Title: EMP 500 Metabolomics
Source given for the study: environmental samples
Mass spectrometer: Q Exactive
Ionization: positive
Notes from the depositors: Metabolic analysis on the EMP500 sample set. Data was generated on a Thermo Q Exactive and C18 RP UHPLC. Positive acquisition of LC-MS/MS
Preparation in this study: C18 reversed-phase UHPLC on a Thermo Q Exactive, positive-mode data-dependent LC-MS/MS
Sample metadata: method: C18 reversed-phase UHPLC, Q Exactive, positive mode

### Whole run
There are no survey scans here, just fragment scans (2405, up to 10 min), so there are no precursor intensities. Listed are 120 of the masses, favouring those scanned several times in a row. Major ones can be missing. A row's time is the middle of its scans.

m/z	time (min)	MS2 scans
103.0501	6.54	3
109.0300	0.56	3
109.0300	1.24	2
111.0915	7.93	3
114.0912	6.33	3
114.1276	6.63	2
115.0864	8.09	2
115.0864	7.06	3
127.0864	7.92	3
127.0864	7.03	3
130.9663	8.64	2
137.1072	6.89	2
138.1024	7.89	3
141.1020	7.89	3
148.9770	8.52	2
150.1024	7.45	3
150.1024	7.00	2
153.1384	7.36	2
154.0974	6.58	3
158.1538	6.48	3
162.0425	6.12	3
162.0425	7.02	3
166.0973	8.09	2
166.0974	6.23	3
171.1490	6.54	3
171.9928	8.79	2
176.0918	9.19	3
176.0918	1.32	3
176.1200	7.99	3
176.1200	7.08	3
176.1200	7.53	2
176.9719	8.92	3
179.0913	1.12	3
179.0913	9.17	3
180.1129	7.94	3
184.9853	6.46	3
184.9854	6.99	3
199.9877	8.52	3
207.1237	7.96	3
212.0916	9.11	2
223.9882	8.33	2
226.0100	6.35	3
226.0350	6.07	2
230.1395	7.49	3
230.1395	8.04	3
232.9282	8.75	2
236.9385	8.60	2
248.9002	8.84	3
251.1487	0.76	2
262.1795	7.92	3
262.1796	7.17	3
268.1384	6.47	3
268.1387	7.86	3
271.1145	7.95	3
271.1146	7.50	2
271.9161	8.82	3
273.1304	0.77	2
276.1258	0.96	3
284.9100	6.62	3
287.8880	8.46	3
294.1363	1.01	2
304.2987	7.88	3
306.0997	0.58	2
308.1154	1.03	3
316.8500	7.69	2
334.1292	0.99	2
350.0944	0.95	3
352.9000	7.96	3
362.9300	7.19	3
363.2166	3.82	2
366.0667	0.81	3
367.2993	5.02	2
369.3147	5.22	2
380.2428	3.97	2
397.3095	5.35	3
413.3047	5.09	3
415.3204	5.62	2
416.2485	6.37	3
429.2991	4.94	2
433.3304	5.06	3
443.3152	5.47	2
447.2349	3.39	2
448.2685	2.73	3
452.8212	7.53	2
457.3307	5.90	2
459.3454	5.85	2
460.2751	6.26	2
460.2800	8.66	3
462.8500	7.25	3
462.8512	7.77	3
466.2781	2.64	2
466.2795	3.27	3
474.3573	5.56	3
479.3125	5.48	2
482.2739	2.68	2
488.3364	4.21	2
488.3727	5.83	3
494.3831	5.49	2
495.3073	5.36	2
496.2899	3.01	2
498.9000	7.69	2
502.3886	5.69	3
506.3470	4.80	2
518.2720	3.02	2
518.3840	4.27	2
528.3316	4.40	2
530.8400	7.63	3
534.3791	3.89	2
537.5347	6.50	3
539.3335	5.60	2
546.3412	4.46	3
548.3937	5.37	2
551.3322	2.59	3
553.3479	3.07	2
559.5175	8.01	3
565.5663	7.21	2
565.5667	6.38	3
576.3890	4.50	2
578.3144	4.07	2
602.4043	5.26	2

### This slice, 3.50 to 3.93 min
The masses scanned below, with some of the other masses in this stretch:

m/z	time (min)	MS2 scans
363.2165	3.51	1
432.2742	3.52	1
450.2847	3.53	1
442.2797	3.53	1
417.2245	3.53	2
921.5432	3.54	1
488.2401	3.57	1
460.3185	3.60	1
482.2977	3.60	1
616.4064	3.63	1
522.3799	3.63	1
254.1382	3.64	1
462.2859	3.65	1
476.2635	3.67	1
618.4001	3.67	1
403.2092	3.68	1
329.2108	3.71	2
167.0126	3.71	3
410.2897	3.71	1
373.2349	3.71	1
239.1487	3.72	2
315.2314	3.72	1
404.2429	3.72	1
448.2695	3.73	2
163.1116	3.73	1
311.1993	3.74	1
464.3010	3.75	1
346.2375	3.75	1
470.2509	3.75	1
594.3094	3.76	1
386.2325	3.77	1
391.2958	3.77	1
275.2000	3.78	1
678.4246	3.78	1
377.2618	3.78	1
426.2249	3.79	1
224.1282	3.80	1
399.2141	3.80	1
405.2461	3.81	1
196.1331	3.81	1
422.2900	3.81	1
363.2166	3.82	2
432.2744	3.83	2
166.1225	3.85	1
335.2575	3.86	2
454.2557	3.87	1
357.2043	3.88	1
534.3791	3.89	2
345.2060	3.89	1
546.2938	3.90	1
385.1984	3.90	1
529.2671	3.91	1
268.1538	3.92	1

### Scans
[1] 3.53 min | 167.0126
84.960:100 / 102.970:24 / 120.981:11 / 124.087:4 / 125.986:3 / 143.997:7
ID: Likely inorganic or metal-containing ion. (p = 0.80)

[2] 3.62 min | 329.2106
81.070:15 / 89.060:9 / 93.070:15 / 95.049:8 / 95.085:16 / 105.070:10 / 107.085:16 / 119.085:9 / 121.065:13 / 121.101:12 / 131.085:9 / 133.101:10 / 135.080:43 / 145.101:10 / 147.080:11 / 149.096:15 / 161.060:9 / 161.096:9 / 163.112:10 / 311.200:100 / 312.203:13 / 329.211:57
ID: Fragments: 311.200 C21H27O2+, 135.080 C9H11O+, 95.085 C7H11+. Composition C21H29O3+; not identified further. (p = 1.00)

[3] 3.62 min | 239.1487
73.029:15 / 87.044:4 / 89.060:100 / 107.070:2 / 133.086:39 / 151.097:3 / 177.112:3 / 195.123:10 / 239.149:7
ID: Fragments: 133.086 C6H13O3+, 89.060 C4H9O2+, 73.029 C3H5O2+. Likely pentaethylene glycol, OCCOCCOCCOCCOCCO (C10H22O6, [M+H]+). (p = 0.88). Likely class: Organooxygen compounds.
Ranked candidates for C10H22O6 [M+H]+: pentaethylene glycol, OCCOCCOCCOCCOCCO 88% | not listed 12%

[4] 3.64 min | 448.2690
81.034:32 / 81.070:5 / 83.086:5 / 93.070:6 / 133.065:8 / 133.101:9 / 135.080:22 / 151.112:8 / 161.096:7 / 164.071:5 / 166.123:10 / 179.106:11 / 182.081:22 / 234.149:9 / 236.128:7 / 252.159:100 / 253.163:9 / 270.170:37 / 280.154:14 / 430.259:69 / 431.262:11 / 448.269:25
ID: Assigned product ions: 430.259 C25H36NO5+, 270.170 C14H24NO4+, 252.159 C14H22NO3+, 81.034 C5H5O+. Ion C25H38NO6+, likely [M+H]+ of C25H37NO6; structure open. (p = 0.82)

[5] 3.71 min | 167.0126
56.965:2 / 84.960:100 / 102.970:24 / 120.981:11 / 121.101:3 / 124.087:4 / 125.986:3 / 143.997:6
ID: Likely inorganic or metal-containing ion. (p = 0.80)

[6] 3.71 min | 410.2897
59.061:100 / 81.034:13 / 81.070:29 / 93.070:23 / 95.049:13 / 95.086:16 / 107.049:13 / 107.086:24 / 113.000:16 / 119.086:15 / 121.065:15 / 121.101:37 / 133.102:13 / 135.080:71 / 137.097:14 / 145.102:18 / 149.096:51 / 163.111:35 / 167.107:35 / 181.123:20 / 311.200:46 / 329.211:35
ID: Fragments: 311.200 C21H27O2+, 149.096 C10H13O+, 135.080 C9H11O+, 121.101 C9H13+. Ion C23H40NO5+, likely [M+NH4]+ of C23H36O5; structure open. (p = 0.98)

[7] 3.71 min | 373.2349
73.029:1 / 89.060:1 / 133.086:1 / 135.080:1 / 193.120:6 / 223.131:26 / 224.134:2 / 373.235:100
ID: Assigned ions: 223.131 C11H20NaO3+, 193.120 C10H18NaO2+. Composition C21H34NaO4+; not identified further. (p = 0.91)

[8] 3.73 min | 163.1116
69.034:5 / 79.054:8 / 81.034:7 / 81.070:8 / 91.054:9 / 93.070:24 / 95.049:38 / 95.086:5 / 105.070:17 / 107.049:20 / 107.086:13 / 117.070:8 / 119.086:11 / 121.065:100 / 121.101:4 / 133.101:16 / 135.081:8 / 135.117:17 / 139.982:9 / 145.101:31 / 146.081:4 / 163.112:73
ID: Assigned ions: 145.101 C11H13+, 121.065 C8H9O+, 107.049 C7H7O+, 105.070 C8H9+, 95.049 C6H7O+, 93.070 C7H9+. Composition C11H15O+; not identified further. (p = 1.00)

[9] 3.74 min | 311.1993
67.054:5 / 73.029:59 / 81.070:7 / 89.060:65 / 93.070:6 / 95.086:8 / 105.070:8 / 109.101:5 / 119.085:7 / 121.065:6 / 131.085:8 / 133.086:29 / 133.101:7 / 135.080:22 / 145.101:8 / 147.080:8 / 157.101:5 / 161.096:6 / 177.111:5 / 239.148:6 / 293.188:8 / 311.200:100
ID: Peaks explained: 147.080 C10H11O+, 145.101 C11H13+, 135.080 C9H11O+, 131.085 C10H11+, 95.086 C7H11+, 73.029 C3H5O2+. Composition C21H27O2+; not identified further. (p = 0.97)

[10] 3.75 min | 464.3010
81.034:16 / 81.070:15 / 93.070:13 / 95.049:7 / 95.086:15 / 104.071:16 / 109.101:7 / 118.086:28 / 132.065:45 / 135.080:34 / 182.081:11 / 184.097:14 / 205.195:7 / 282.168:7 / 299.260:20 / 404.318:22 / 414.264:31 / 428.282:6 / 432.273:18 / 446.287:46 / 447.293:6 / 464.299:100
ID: Neutral losses: 2 H2O to 428.282. Peaks explained: 414.264 C25H36NO4+, 135.080 C9H11O+, 132.065 C5H10NO3+. Ion formula probably C26H42NO6+. (p = 0.84)

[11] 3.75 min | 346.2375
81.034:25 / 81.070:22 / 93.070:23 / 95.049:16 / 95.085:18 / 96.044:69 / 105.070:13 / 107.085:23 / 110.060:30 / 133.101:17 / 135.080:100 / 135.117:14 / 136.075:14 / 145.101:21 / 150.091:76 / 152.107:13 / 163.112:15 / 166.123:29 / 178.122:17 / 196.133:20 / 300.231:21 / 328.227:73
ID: Peaks explained: 328.227 C21H30NO2+, 150.091 C9H12NO+, 135.080 C9H11O+, 96.044 C5H6NO+. Composition C21H32NO3+; not identified further. (p = 1.00)

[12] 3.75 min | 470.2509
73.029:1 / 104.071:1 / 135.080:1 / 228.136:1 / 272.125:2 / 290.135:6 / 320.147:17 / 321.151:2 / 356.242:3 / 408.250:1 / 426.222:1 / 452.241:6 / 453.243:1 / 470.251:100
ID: Appears at about the same time as scan 4, and together they fit one molecule, C25H37NO6, as [M+H]+ there and [M+Na]+ here. Going by this scan only: Neutral losses: H2O to 452.241. Tentatively the lipid LPS 14:0 (C20H40NO9P, [M+H]+). A better scan would help confirm this. (p = 0.51)

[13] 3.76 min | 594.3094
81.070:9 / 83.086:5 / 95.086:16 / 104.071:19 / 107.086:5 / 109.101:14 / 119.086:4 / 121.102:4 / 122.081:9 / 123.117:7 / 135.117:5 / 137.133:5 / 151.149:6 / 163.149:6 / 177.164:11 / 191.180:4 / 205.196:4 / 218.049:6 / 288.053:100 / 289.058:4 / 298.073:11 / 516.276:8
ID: Composition C27H48NO13+; not identified further. A better scan would help confirm this.

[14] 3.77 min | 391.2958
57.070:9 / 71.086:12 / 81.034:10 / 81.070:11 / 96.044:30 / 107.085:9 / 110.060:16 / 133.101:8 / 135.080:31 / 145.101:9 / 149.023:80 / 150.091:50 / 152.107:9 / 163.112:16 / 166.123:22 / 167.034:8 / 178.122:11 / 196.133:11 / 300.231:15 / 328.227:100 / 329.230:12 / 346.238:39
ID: Neutral losses: C2H7N to 346.238. Ion formula probably C23H39N2O3+. A better scan would help confirm this. (p = 0.73)

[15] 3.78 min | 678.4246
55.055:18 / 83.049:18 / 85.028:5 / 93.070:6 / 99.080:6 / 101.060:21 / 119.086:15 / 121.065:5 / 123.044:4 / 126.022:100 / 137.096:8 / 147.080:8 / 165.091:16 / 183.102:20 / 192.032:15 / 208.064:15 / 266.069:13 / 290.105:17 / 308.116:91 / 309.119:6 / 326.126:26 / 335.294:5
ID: Fragment formulas: 326.126 C12H24NO7S+, 308.116 C12H22NO6S+, 126.022 C2H8NO3S+, 101.060 C5H9O2+. Ion formula probably C34H64NO10S+. (p = 0.65)

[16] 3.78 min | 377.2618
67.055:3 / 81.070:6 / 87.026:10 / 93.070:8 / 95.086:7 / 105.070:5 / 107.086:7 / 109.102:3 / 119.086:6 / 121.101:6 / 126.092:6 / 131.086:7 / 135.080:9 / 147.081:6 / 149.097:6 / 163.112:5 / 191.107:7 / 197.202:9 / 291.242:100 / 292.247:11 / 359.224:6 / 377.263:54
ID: Small ions: 131.086 C10H11+, 121.101 C9H13+, 107.086 C8H11+, 95.086 C7H11+, 93.070 C7H9+. Tentative formulas, best first: C22H37N2OS+, score 0.30. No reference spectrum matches.

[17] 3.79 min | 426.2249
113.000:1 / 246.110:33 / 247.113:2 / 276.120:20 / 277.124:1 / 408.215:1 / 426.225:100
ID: Peaks explained: 276.120 C13H19NNaO4+, 246.110 C12H17NNaO3+. Ion C23H33NNaO5+, likely [M+Na]+ of C23H33NO5; structure open. (p = 0.73)

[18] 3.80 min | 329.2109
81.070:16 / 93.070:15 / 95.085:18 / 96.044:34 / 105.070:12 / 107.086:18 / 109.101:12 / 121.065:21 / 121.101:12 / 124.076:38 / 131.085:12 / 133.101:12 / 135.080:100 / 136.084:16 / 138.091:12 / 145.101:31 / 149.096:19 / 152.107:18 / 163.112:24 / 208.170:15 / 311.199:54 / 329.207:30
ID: Composition C21H29O3+; not identified further. A better scan would help confirm this. (p = 0.95)

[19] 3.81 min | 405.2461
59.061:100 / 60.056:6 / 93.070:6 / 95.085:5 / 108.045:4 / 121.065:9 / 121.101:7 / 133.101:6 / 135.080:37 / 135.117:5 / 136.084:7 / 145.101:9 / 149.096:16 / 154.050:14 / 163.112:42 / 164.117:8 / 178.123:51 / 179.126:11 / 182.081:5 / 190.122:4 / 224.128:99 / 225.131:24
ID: Ion C23H34NO5+, likely [M+H]+ of C23H33NO5; structure open. What was isolated is the M+1 isotope of that ion. (p = 0.74)

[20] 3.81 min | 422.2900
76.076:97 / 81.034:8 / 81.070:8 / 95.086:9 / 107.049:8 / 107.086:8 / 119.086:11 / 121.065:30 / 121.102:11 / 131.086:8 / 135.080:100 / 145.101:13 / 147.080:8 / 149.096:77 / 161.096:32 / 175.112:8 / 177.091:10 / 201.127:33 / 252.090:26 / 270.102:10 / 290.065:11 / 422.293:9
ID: Assigned product ions: 201.127 C14H17O+, 149.096 C10H13O+, 135.080 C9H11O+, 76.076 C3H10NO+. Ion formula probably C24H40NO5+. (p = 0.58).
Ranked candidates for C24H39NO5 [M+H]+: CC1C(=CC(=O)N(C)CCO)CCC2C3(C)CCC(O)C(C)(C)C3C(=O)C(O)C12C 10% | COC(=O)C1(C)C(O)CCC2(C)C3CCC(=CC(=O)N(C)CCO)C(C)C3CCC21 5% | Erythrophleine, CNCCOC(=O)C=C1CCC2C(C(O)CC3C(C)(C(=O)OC)CCCC23C)C1C 3% | not listed 82%

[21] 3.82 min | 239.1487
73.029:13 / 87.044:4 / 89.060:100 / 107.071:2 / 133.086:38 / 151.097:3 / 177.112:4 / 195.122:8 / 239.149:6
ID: Fragments: 133.086 C6H13O3+, 89.060 C4H9O2+, 73.029 C3H5O2+. Likely pentaethylene glycol, OCCOCCOCCOCCOCCO (C10H22O6, [M+H]+). (p = 0.88). Likely class: Organooxygen compounds.
Ranked candidates for C10H22O6 [M+H]+: pentaethylene glycol, OCCOCCOCCOCCOCCO 88% | not listed 12%

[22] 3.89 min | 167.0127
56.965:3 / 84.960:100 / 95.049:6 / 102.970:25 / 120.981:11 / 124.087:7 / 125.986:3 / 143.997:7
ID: Likely inorganic or metal-containing ion. (p = 0.80)

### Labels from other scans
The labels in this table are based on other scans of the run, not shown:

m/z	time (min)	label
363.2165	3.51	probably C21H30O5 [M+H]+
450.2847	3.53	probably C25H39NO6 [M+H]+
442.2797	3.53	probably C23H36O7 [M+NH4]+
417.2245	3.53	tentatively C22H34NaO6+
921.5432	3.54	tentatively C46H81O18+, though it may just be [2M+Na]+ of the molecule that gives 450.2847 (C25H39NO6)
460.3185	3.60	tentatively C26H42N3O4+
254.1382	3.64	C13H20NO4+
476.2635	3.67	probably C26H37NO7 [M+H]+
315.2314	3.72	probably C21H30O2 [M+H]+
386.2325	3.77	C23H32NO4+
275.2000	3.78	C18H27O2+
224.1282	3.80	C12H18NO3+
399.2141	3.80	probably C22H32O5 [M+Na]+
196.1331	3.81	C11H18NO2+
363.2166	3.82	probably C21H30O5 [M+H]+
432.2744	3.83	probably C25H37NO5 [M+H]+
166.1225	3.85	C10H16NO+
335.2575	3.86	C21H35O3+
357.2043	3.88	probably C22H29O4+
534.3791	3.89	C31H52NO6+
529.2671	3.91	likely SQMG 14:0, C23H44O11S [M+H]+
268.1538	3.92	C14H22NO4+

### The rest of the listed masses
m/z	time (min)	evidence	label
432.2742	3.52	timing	probably [M+H-H2O]+ of the molecule that gives 450.2847 (C25H39NO6)
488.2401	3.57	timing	probably [M+K]+ of the molecule that gives 450.2847 (C25H39NO6)
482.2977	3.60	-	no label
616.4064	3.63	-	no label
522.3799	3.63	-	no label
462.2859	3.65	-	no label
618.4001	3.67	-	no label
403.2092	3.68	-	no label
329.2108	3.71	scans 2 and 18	C21H29O3+
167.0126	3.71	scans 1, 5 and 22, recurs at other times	probably an inorganic or metal-containing ion (perhaps background, or a peak's tail)
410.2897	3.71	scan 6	probably C23H36O5 [M+NH4]+
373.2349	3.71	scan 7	C21H34NaO4+
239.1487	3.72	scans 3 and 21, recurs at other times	likely pentaethylene glycol, C10H22O6 [M+H]+, usually a lab contaminant (perhaps background, or a peak's tail)
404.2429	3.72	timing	probably [M+H]+ of the molecule that gives 426.2249 (C23H33NO5)
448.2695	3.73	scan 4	probably C25H37NO6 [M+H]+
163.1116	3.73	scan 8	C11H15O+
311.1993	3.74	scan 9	C21H27O2+
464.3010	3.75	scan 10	tentatively C26H42NO6+
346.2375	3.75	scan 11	C21H32NO3+
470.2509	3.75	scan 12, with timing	tentatively LPS 14:0, C20H40NO9P [M+H]+, though it may just be [M+Na]+ of the molecule that gives 448.2695 (C25H37NO6)
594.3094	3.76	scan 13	probably C27H48NO13+
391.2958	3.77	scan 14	tentatively C23H39N2O3+
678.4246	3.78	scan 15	tentatively C34H64NO10S+
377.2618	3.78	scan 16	no label
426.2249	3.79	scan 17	probably C23H33NO5 [M+Na]+
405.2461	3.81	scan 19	perhaps an isotope peak of C23H34NO5+
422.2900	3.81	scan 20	tentatively C24H40NO5+
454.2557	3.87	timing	probably [M+Na]+ of the molecule that gives 432.2744 (C25H37NO5)
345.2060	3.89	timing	probably [M+H-H2O]+ of the molecule that gives 363.2166 (C21H30O5)
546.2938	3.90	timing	probably [M+NH4]+ of the molecule that gives 529.2671 (likely SQMG 14:0)
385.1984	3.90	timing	probably [M+Na]+ of the molecule that gives 363.2166 (C21H30O5)

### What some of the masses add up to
- At 3.53 min, 3 masses probably come from one molecule, C25H39NO6: 450.2847 [M+H]+, 488.2401 [M+K]+ and 432.2742 [M+H-H2O]+.
- At 3.79 min, 2 masses probably come from one molecule, C23H33NO5: 426.2249 [M+Na]+ and 404.2429 [M+H]+.
- At 3.82 min, 3 masses probably come from one molecule, C21H30O5: 363.2166 [M+H]+, 385.1984 [M+Na]+ and 345.2060 [M+H-H2O]+.
- At 3.83 min, 2 masses probably come from one molecule, C25H37NO5: 432.2744 [M+H]+ and 454.2557 [M+Na]+.
- At 3.91 min, 2 masses probably come from one molecule, likely SQMG 14:0 (C23H44O11S): 529.2671 [M+H]+ and 546.2938 [M+NH4]+.